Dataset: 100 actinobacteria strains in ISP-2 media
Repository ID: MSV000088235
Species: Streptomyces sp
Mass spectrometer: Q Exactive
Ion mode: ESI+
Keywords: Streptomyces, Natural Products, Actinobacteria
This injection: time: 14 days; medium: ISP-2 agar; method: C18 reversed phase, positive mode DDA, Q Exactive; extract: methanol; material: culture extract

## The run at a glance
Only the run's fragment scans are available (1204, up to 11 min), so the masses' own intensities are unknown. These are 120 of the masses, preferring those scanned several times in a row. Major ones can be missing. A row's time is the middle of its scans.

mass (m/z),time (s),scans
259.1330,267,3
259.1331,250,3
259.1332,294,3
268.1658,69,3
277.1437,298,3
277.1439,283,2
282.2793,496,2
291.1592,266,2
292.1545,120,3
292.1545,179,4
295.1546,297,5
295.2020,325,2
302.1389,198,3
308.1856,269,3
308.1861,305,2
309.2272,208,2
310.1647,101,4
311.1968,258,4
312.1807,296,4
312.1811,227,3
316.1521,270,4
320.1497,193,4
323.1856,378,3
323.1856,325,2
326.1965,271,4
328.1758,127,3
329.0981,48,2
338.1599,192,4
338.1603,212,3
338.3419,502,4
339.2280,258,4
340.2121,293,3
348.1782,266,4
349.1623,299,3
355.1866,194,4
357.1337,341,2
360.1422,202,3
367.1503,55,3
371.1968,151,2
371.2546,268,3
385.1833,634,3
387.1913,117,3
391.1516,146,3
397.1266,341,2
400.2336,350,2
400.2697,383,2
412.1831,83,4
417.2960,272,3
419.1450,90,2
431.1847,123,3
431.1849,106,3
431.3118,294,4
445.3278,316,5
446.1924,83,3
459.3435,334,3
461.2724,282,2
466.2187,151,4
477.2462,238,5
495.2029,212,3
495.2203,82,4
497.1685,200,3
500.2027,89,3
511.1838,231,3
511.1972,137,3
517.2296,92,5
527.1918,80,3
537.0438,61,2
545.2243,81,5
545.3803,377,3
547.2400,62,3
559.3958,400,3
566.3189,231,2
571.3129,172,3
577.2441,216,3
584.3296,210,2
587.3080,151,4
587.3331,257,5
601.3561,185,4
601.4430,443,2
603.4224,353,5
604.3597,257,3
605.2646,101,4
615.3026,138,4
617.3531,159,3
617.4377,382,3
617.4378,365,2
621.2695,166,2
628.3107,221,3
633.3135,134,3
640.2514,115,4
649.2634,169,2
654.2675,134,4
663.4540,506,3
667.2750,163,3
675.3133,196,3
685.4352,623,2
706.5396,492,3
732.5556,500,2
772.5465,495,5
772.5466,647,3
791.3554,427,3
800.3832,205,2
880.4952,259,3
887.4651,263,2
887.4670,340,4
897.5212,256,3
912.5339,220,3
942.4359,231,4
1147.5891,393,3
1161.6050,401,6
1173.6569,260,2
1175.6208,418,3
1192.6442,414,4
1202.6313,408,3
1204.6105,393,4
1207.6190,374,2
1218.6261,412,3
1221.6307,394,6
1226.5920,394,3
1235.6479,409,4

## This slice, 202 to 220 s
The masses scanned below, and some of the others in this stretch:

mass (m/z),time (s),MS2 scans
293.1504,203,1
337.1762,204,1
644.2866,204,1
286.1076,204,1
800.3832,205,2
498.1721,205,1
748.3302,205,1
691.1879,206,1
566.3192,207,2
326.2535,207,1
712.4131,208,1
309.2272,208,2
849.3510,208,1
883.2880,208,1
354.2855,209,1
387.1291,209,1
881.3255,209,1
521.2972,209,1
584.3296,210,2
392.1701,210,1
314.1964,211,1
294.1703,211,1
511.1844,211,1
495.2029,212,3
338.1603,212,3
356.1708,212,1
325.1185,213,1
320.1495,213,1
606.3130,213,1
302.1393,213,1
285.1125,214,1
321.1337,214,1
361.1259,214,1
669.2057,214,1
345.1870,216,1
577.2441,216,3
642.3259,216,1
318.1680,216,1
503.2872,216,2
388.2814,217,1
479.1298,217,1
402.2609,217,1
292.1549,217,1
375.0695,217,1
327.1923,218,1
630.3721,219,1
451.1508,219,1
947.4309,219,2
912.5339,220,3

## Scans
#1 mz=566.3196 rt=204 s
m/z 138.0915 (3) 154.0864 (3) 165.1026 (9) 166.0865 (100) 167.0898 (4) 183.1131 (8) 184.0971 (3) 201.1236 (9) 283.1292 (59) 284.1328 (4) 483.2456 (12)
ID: Tentative composition C27H44N5O8+. This ion alone may not settle the call.
Assigned peaks:
- m/z 165.1026 C9H13N2O+
- m/z 166.0865 C9H12NO2+
- m/z 183.1131 C9H15N2O2+
- m/z 201.1236 C9H17N2O3+
- m/z 283.1292 C13H19N2O5+
- m/z 483.2456 C22H35N4O8+ (C5H9N lost)

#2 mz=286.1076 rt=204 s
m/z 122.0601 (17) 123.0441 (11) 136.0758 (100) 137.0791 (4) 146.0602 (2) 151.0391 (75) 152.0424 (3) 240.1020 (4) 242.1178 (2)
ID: Tentatively 2-(4-hydroxyphenyl)-2-[(2-phenylacetyl)amino]acetic acid, O=C(Cc1ccccc1)NC(C(=O)O)c1ccc(O)cc1 (C16H15NO4, [M+H]+). Likely class: Carboxylic acids and derivatives.
Assigned peaks:
- m/z 122.0601 C7H8NO+
- m/z 123.0441 C7H7O2+
- m/z 136.0758 C8H10NO+
- m/z 151.0391 C8H7O3+
Possible structures for C16H15NO4 [M+H]+ (probability):
- 2-(4-hydroxyphenyl)-2-[(2-phenylacetyl)amino]acetic acid, O=C(Cc1ccccc1)NC(C(=O)O)c1ccc(O)cc1: 55%
- other: 45%

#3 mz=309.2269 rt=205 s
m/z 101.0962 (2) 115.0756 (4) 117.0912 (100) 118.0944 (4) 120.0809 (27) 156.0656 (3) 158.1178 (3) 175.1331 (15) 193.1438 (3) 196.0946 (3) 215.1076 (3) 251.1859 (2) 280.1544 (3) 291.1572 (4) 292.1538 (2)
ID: By mass alone: 120.0809 C8H10N+, 117.0912 C6H13O2+. Possible markers: 120.0809 (phenylalanine immonium). Tentative formulas, best first: C15H33O6+ 0.27. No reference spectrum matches.

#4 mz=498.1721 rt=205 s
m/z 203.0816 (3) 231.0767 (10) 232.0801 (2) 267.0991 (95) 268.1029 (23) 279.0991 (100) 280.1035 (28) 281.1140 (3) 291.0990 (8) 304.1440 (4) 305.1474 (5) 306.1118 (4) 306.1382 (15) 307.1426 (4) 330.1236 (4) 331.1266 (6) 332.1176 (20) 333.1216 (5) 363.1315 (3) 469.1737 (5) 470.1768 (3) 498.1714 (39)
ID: Likely formula C25H20N8O4 ([M+H]+, ion C25H21N8O4+). The selected precursor is its M+1 isotope peak.

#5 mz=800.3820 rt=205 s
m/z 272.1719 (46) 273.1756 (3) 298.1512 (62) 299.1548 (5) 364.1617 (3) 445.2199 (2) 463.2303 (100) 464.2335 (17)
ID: Tentative composition C36H55N7NaO12+. This ion alone may not settle the call.
Assigned peaks:
- m/z 272.1719 C11H22N5O3+

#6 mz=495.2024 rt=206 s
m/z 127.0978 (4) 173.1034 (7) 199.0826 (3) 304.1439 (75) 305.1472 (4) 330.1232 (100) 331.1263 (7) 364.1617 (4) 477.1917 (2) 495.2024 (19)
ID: Likely formula C21H30N6O6S ([M+H]+, ion C21H31N6O6S+). Likely class: Carboxylic acids and derivatives.
Assigned peaks:
- m/z 173.1034 C6H13N4O2+
- m/z 364.1617 C16H22N5O5+
- m/z 495.2024 precursor

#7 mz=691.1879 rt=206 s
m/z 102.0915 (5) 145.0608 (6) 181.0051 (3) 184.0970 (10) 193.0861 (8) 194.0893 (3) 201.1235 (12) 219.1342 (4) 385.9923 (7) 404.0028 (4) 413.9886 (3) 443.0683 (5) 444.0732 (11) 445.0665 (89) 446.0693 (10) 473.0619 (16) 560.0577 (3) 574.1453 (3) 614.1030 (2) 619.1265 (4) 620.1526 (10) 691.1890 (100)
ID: By mass alone: 145.0608 C5H9N2O3+, 102.0915 C5H12NO+. Formula: undetermined. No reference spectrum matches.

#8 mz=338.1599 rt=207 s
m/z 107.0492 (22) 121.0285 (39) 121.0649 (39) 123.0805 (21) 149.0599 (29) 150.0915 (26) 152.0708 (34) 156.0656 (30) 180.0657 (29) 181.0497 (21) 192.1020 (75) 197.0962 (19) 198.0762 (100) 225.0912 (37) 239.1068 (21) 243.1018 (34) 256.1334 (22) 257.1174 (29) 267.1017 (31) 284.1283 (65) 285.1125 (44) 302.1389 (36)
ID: The ion is C17H24NO6+.
Assigned peaks:
- m/z 107.0492 C7H7O+
- m/z 121.0285 C7H5O2+
- m/z 121.0649 C8H9O+
- m/z 123.0805 C8H11O+
- m/z 149.0599 C9H9O2+
- m/z 150.0915 C9H12NO+
- m/z 152.0708 C8H10NO2+
- m/z 156.0656 C7H10NO3+
- m/z 180.0657 C9H10NO3+
- m/z 181.0497 C9H9O4+
- m/z 192.1020 C11H14NO2+
- m/z 197.0962 C14H13O+
- m/z 198.0762 C9H12NO4+
- m/z 225.0912 C15H13O2+
- m/z 239.1068 C16H15O2+
- m/z 243.1018 C15H15O3+
- m/z 256.1334 C16H18NO2+
- m/z 257.1174 C16H17O3+
- m/z 267.1017 C17H15O3+
- m/z 284.1283 C17H18NO3+ (3 H2O lost)
- m/z 285.1125 C17H17O4+ (2 H2O + NH3 lost)
- m/z 302.1389 C17H20NO4+ (2 H2O lost)

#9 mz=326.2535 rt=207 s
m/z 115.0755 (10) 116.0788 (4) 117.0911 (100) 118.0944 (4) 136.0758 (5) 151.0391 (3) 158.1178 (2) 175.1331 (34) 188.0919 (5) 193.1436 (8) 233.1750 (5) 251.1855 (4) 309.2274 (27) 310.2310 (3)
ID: [M+NH4]+ of C15H32O6; a weak lead is PPG (5), CC(O)COC(C)COC(C)COC(C)COC(C)CO or something close to it. Likely class: Organooxygen compounds.
Assigned peaks:
- m/z 115.0755 C6H11O2+
- m/z 117.0911 C6H13O2+
- m/z 175.1331 C9H19O3+
- m/z 193.1436 C9H21O4+
- m/z 233.1750 C12H25O4+
- m/z 309.2274 C15H33O6+ (NH3 lost)
Possible structures for C15H32O6 [M+NH4]+ (probability):
- PPG (5), CC(O)COC(C)COC(C)COC(C)COC(C)CO: 33%
- OCCCOCCCOCCCOCCCOCCCO: 22%
- CC(O)COCC(C)OCC(C)OCC(C)OCC(C)O (in silico): 6%
- CC(O)COC(C)COCC(C)OCC(C)OCC(C)O: 4%
- CC(O)COCC(C)OC(C)COCC(C)OC(C)CO: 3%
- other: 32%

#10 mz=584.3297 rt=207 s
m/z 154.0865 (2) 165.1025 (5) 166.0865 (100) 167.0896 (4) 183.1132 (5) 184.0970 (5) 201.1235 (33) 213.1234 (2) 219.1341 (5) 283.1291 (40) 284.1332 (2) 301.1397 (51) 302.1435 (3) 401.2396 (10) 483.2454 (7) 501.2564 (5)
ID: The ion is C27H46N5O9+.
Assigned peaks:
- m/z 165.1025 C9H13N2O+
- m/z 166.0865 C9H12NO2+
- m/z 183.1132 C9H15N2O2+
- m/z 184.0970 C9H14NO3+
- m/z 201.1235 C9H17N2O3+
- m/z 219.1341 C9H19N2O4+
- m/z 283.1291 C13H19N2O5+
- m/z 301.1397 C13H21N2O6+
- m/z 401.2396 C18H33N4O6+
- m/z 483.2454 C22H35N4O8+
- m/z 501.2564 C22H37N4O9+ (C5H9N lost)

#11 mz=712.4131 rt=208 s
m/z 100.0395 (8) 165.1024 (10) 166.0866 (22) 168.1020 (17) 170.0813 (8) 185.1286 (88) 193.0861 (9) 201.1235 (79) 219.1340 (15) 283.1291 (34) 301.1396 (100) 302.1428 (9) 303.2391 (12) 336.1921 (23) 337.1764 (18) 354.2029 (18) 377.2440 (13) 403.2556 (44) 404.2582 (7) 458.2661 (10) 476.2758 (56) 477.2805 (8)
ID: By mass alone: 100.0395 C4H6NO2+. Formula: undetermined. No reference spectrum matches.

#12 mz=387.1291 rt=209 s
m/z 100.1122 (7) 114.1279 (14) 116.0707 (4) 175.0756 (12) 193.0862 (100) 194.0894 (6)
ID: By mass alone: 114.1279 C7H16N+, 100.1122 C6H14N+. Tentative formulas, best first: C18H19N4O6+ 0.15. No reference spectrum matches.

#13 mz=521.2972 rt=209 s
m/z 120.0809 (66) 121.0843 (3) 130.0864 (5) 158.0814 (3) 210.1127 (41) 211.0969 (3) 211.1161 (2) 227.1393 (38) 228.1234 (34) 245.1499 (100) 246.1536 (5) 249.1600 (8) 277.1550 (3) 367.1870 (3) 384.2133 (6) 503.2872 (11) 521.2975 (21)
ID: Likely formula C26H40N4O7 ([M+H]+, ion C26H41N4O7+).
Assigned peaks:
- m/z 120.0809 C8H10N+
- m/z 130.0864 C6H12NO2+
- m/z 210.1127 C11H16NO3+
- m/z 227.1393 C11H19N2O3+
- m/z 228.1234 C11H18NO4+
- m/z 245.1499 C11H21N2O4+
- m/z 249.1600 C14H21N2O2+
- m/z 384.2133 C18H30N3O6+
- m/z 503.2872 C26H39N4O6+ (H2O lost)
- m/z 521.2975 precursor

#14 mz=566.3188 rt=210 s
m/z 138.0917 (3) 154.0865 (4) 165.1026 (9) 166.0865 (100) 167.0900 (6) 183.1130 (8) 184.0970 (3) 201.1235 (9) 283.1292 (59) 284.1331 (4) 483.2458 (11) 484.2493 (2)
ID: By mass alone: 165.1026 C9H13N2O+. Tentative formulas, best first: C27H44N5O8+ 0.10; C25H49N3O9P+ 0.08. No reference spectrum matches.

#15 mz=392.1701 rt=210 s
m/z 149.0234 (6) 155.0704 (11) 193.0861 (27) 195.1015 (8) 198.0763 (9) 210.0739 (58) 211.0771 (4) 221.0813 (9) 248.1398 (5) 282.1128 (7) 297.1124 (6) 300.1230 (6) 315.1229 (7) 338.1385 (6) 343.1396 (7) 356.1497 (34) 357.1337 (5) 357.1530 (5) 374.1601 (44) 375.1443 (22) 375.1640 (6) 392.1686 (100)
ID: The ion is C20H26NO7+.
Assigned peaks:
- m/z 149.0234 C8H5O3+
- m/z 155.0704 C8H11O3+
- m/z 193.0861 C11H13O3+
- m/z 195.1015 C11H15O3+
- m/z 198.0763 C9H12NO4+
- m/z 221.0813 C12H13O4+
- m/z 282.1128 C17H16NO3+
- m/z 297.1124 C18H17O4+
- m/z 300.1230 C17H18NO4+ (C3H8O3 lost)
- m/z 315.1229 C18H19O5+ (C2H7NO2 lost)
- m/z 338.1385 C20H20NO4+ (3 H2O lost)
- m/z 356.1497 C20H22NO5+ (2 H2O lost)
- m/z 357.1337 C20H21O6+ (H2O + NH3 lost)
- m/z 374.1601 C20H24NO6+ (H2O lost)
- m/z 375.1443 C20H23O7+ (NH3 lost)
- m/z 392.1686 precursor

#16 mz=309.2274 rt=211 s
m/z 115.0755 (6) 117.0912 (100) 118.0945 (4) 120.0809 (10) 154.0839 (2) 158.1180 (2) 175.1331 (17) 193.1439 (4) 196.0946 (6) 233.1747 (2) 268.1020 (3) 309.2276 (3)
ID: Elutes with scan 9, and together they fit one molecule, C15H32O6, as [M+NH4]+ there and [M+H]+ here. That would make the ion C15H33O6+.
Assigned peaks:
- m/z 115.0755 C6H11O2+
- m/z 117.0912 C6H13O2+
- m/z 175.1331 C9H19O3+
- m/z 309.2276 precursor
Possible structures for C15H32O6 [M+H]+ (probability):
- PPG (5), CC(O)COC(C)COC(C)COC(C)COC(C)CO: 20%
- OCCCOCCCOCCCOCCCOCCCO: 10%
- CC(O)COCC(C)OC(C)COCC(C)OC(C)CO: 8%
- CC(O)COC(C)COCC(C)OCC(C)OCC(C)O: 5%
- CC(O)COCC(C)OCC(C)OCC(C)OCC(C)O (in silico): 3%
- other: 54%

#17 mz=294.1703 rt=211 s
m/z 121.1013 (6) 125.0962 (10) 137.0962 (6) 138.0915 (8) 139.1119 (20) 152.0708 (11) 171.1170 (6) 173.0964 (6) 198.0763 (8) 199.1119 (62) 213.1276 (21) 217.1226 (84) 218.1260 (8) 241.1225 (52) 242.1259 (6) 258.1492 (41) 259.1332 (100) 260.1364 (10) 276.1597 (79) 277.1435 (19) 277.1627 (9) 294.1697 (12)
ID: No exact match. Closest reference: Cycloheximide, CC1CC(C)C(=O)C(C(O)CC2CC(=O)N=C(O)C2)C1 ([M+H]+ 282.1700), shifted by +12.0000 (+C). Likely C16H23NO4, observed as [M+H]+. Treat the relationship as a lead only.
Assigned peaks:
- m/z 121.1013 C9H13+
- m/z 125.0962 C8H13O+
- m/z 137.0962 C9H13O+
- m/z 152.0708 C8H10NO2+
- m/z 171.1170 C13H15+
- m/z 173.0964 C12H13O+
- m/z 199.1119 C14H15O+
- m/z 213.1276 C15H17O+
- m/z 217.1226 C14H17O2+ (C2H7NO2 lost)
- m/z 241.1225 C16H17O2+ (2 H2O + NH3 lost)
- m/z 258.1492 C16H20NO2+ (2 H2O lost)
- m/z 259.1332 C16H19O3+ (H2O + NH3 lost)
- m/z 276.1597 C16H22NO3+ (H2O lost)
- m/z 277.1435 C16H21O4+ (NH3 lost)
- m/z 294.1697 precursor

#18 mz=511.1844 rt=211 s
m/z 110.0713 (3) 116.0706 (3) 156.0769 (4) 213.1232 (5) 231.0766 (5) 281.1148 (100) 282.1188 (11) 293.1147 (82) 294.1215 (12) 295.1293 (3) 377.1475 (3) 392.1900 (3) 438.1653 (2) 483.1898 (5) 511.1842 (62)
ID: Likely formula C26H22N8O4 ([M+H]+, ion C26H23N8O4+). Likely class: Indoles and derivatives.
Assigned peaks:
- m/z 231.0766 C12H11N2O3+
- m/z 281.1148 C14H13N6O+
- m/z 293.1147 C15H13N6O+
- m/z 294.1215 C12H16N5O4+
- m/z 483.1898 C25H23N8O3+ (CO lost)
- m/z 511.1842 precursor
Possible structures for C26H22N8O4 [M+H]+ (probability):
- Guanitrypmycin A2-1, Cn1c(C23CC4C(=O)NC(=Cc5ccc(O)cc5)C(=O)N4C2Nc2ccccc23)nc2c(=O)[nH]c(N)nc21: 50%
- other: 50%

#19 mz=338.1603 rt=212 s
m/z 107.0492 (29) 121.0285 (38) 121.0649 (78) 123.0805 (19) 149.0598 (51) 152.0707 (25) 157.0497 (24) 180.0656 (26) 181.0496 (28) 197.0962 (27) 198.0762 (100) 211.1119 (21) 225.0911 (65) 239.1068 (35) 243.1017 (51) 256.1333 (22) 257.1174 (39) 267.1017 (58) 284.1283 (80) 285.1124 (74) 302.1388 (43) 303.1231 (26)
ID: The ion is C17H24NO6+.
Assigned peaks:
- m/z 107.0492 C7H7O+
- m/z 121.0285 C7H5O2+
- m/z 121.0649 C8H9O+
- m/z 123.0805 C8H11O+
- m/z 149.0598 C9H9O2+
- m/z 152.0707 C8H10NO2+
- m/z 157.0497 C7H9O4+
- m/z 180.0656 C9H10NO3+
- m/z 181.0496 C9H9O4+
- m/z 197.0962 C14H13O+
- m/z 198.0762 C9H12NO4+
- m/z 211.1119 C15H15O+
- m/z 225.0911 C15H13O2+
- m/z 239.1068 C16H15O2+
- m/z 243.1017 C15H15O3+
- m/z 256.1333 C16H18NO2+
- m/z 257.1174 C16H17O3+
- m/z 267.1017 C17H15O3+
- m/z 284.1283 C17H18NO3+ (3 H2O lost)
- m/z 285.1124 C17H17O4+ (2 H2O + NH3 lost)
- m/z 302.1388 C17H20NO4+ (2 H2O lost)
- m/z 303.1231 C17H19O5+ (H2O + NH3 lost)

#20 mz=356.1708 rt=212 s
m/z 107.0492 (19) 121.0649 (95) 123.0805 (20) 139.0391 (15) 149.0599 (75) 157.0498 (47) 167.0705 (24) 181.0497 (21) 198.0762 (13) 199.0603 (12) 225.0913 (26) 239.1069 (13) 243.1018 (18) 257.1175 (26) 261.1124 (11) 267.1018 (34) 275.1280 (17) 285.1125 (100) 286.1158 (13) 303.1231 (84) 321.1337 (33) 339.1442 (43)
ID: Likely formula C17H25NO7 ([M+H]+, ion C17H26NO7+).
Assigned peaks:
- m/z 107.0492 C7H7O+
- m/z 121.0649 C8H9O+
- m/z 123.0805 C8H11O+
- m/z 139.0391 C7H7O3+
- m/z 149.0599 C9H9O2+
- m/z 157.0498 C7H9O4+
- m/z 167.0705 C9H11O3+
- m/z 181.0497 C9H9O4+
- m/z 198.0762 C9H12NO4+
- m/z 199.0603 C9H11O5+
- m/z 225.0913 C15H13O2+
- m/z 239.1069 C16H15O2+
- m/z 243.1018 C15H15O3+
- m/z 257.1175 C16H17O3+
- m/z 261.1124 C15H17O4+
- m/z 267.1018 C17H15O3+
- m/z 275.1280 C16H19O4+
- m/z 285.1125 C17H17O4+
- m/z 303.1231 C17H19O5+ (2 H2O + NH3 lost)
- m/z 321.1337 C17H21O6+ (H2O + NH3 lost)
- m/z 339.1442 C17H23O7+ (NH3 lost)

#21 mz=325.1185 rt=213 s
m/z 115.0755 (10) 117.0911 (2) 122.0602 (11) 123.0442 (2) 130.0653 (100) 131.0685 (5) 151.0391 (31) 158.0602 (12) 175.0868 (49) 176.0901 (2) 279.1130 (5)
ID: Likely formula C18H16N2O4 ([M+H]+, ion C18H17N2O4+). Likely class: Carboxylic acids and derivatives.
Assigned peaks:
- m/z 115.0755 C6H11O2+
- m/z 122.0602 C7H8NO+
- m/z 130.0653 C9H8N+
- m/z 151.0391 C8H7O3+
- m/z 158.0602 C10H8NO+
- m/z 175.0868 C10H11N2O+
- m/z 279.1130 C17H15N2O2+ (CH2O2 lost)
Possible structures for C18H16N2O4 [M+H]+ (probability):
- O=C(Cc1c[nH]c2ccccc12)NC(C(=O)O)c1ccc(O)cc1 (in silico): 24%
- other: 76%

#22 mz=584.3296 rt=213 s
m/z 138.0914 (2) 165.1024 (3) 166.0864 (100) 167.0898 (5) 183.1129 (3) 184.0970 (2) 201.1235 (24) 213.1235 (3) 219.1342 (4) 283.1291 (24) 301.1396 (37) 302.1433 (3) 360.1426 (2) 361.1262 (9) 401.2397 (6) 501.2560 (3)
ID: The ion is C27H46N5O9+.
Assigned peaks:
- m/z 166.0864 C9H12NO2+
- m/z 201.1235 C9H17N2O3+
- m/z 283.1291 C13H19N2O5+
- m/z 301.1396 C13H21N2O6+
- m/z 361.1262 C14H21N2O9+
- m/z 401.2397 C18H33N4O6+

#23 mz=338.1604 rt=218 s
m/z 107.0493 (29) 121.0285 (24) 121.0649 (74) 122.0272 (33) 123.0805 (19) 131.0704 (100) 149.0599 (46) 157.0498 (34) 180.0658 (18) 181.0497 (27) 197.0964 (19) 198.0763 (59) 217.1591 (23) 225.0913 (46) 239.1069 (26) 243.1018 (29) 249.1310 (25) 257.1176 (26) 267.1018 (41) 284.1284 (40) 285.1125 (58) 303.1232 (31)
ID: The ion is C17H24NO6+.
Assigned peaks:
- m/z 107.0493 C7H7O+
- m/z 121.0285 C7H5O2+
- m/z 121.0649 C8H9O+
- m/z 123.0805 C8H11O+
- m/z 131.0704 C6H11O3+
- m/z 149.0599 C9H9O2+
- m/z 157.0498 C7H9O4+
- m/z 180.0658 C9H10NO3+
- m/z 181.0497 C9H9O4+
- m/z 197.0964 C14H13O+
- m/z 198.0763 C9H12NO4+
- m/z 217.1591 C15H21O+
- m/z 225.0913 C15H13O2+
- m/z 239.1069 C16H15O2+
- m/z 243.1018 C15H15O3+
- m/z 257.1176 C16H17O3+
- m/z 267.1018 C17H15O3+
- m/z 284.1284 C17H18NO3+ (3 H2O lost)
- m/z 285.1125 C17H17O4+ (2 H2O + NH3 lost)
- m/z 303.1232 C17H19O5+ (H2O + NH3 lost)

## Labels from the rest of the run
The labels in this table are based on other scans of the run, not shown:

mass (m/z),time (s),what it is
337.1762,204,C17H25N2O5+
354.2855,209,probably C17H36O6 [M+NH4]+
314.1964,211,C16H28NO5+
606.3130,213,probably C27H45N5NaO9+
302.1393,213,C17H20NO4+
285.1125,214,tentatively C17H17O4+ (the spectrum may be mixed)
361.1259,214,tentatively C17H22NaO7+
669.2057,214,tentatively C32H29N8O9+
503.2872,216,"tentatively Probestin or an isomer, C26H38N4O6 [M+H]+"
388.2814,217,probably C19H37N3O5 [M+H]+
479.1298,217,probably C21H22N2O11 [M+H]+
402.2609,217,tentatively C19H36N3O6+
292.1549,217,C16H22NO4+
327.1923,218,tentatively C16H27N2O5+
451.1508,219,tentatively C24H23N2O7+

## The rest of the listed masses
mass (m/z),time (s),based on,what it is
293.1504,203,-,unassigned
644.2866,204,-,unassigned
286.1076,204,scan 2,"tentatively 2-(4-hydroxyphenyl)-2-[(2-phenylacetyl)amino]acetic acid, C16H15NO4 [M+H]+"
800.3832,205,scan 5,tentatively C36H55N7NaO12+
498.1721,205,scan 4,perhaps an isotope peak of C25H21N8O4+
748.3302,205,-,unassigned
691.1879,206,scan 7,unassigned
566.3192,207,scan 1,tentatively C27H44N5O8+
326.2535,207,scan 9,"tentatively PPG (5) or an isomer, C15H32O6 [M+NH4]+, usually a lab contaminant"
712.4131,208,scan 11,unassigned
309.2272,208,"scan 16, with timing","probably [M+H]+ of the molecule that gives 326.2535 (tentatively PPG (5) or an isomer), usually a lab contaminant"
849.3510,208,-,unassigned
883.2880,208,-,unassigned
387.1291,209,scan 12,unassigned
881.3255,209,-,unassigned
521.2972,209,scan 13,probably C26H40N4O7 [M+H]+
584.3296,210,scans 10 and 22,C27H46N5O9+
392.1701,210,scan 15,C20H26NO7+
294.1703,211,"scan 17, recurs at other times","probably C16H23NO4 [M+H]+ (perhaps background, or a peak's tail)"
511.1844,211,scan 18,probably C26H22N8O4 [M+H]+
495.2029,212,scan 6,probably C21H30N6O6S [M+H]+
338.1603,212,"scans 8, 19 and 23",C17H24NO6+
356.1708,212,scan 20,probably C17H25NO7 [M+H]+
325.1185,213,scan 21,probably C18H16N2O4 [M+H]+
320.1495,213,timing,probably [M+H-2H2O]+ of the molecule that gives 356.1708 (C17H25NO7)
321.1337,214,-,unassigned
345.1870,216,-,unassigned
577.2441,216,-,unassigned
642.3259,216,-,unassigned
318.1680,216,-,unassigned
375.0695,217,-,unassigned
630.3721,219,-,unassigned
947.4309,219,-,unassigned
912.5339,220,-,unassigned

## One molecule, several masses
- At 207 s, 2 masses probably come from one molecule, tentatively PPG (5) or an isomer (C15H32O6), usually a lab contaminant: 326.2535 [M+NH4]+ and 309.2272 [M+H]+.
- At 212 s, 2 masses probably come from one molecule, C17H25NO7: 356.1708 [M+H]+ and 320.1495 [M+H-2H2O]+.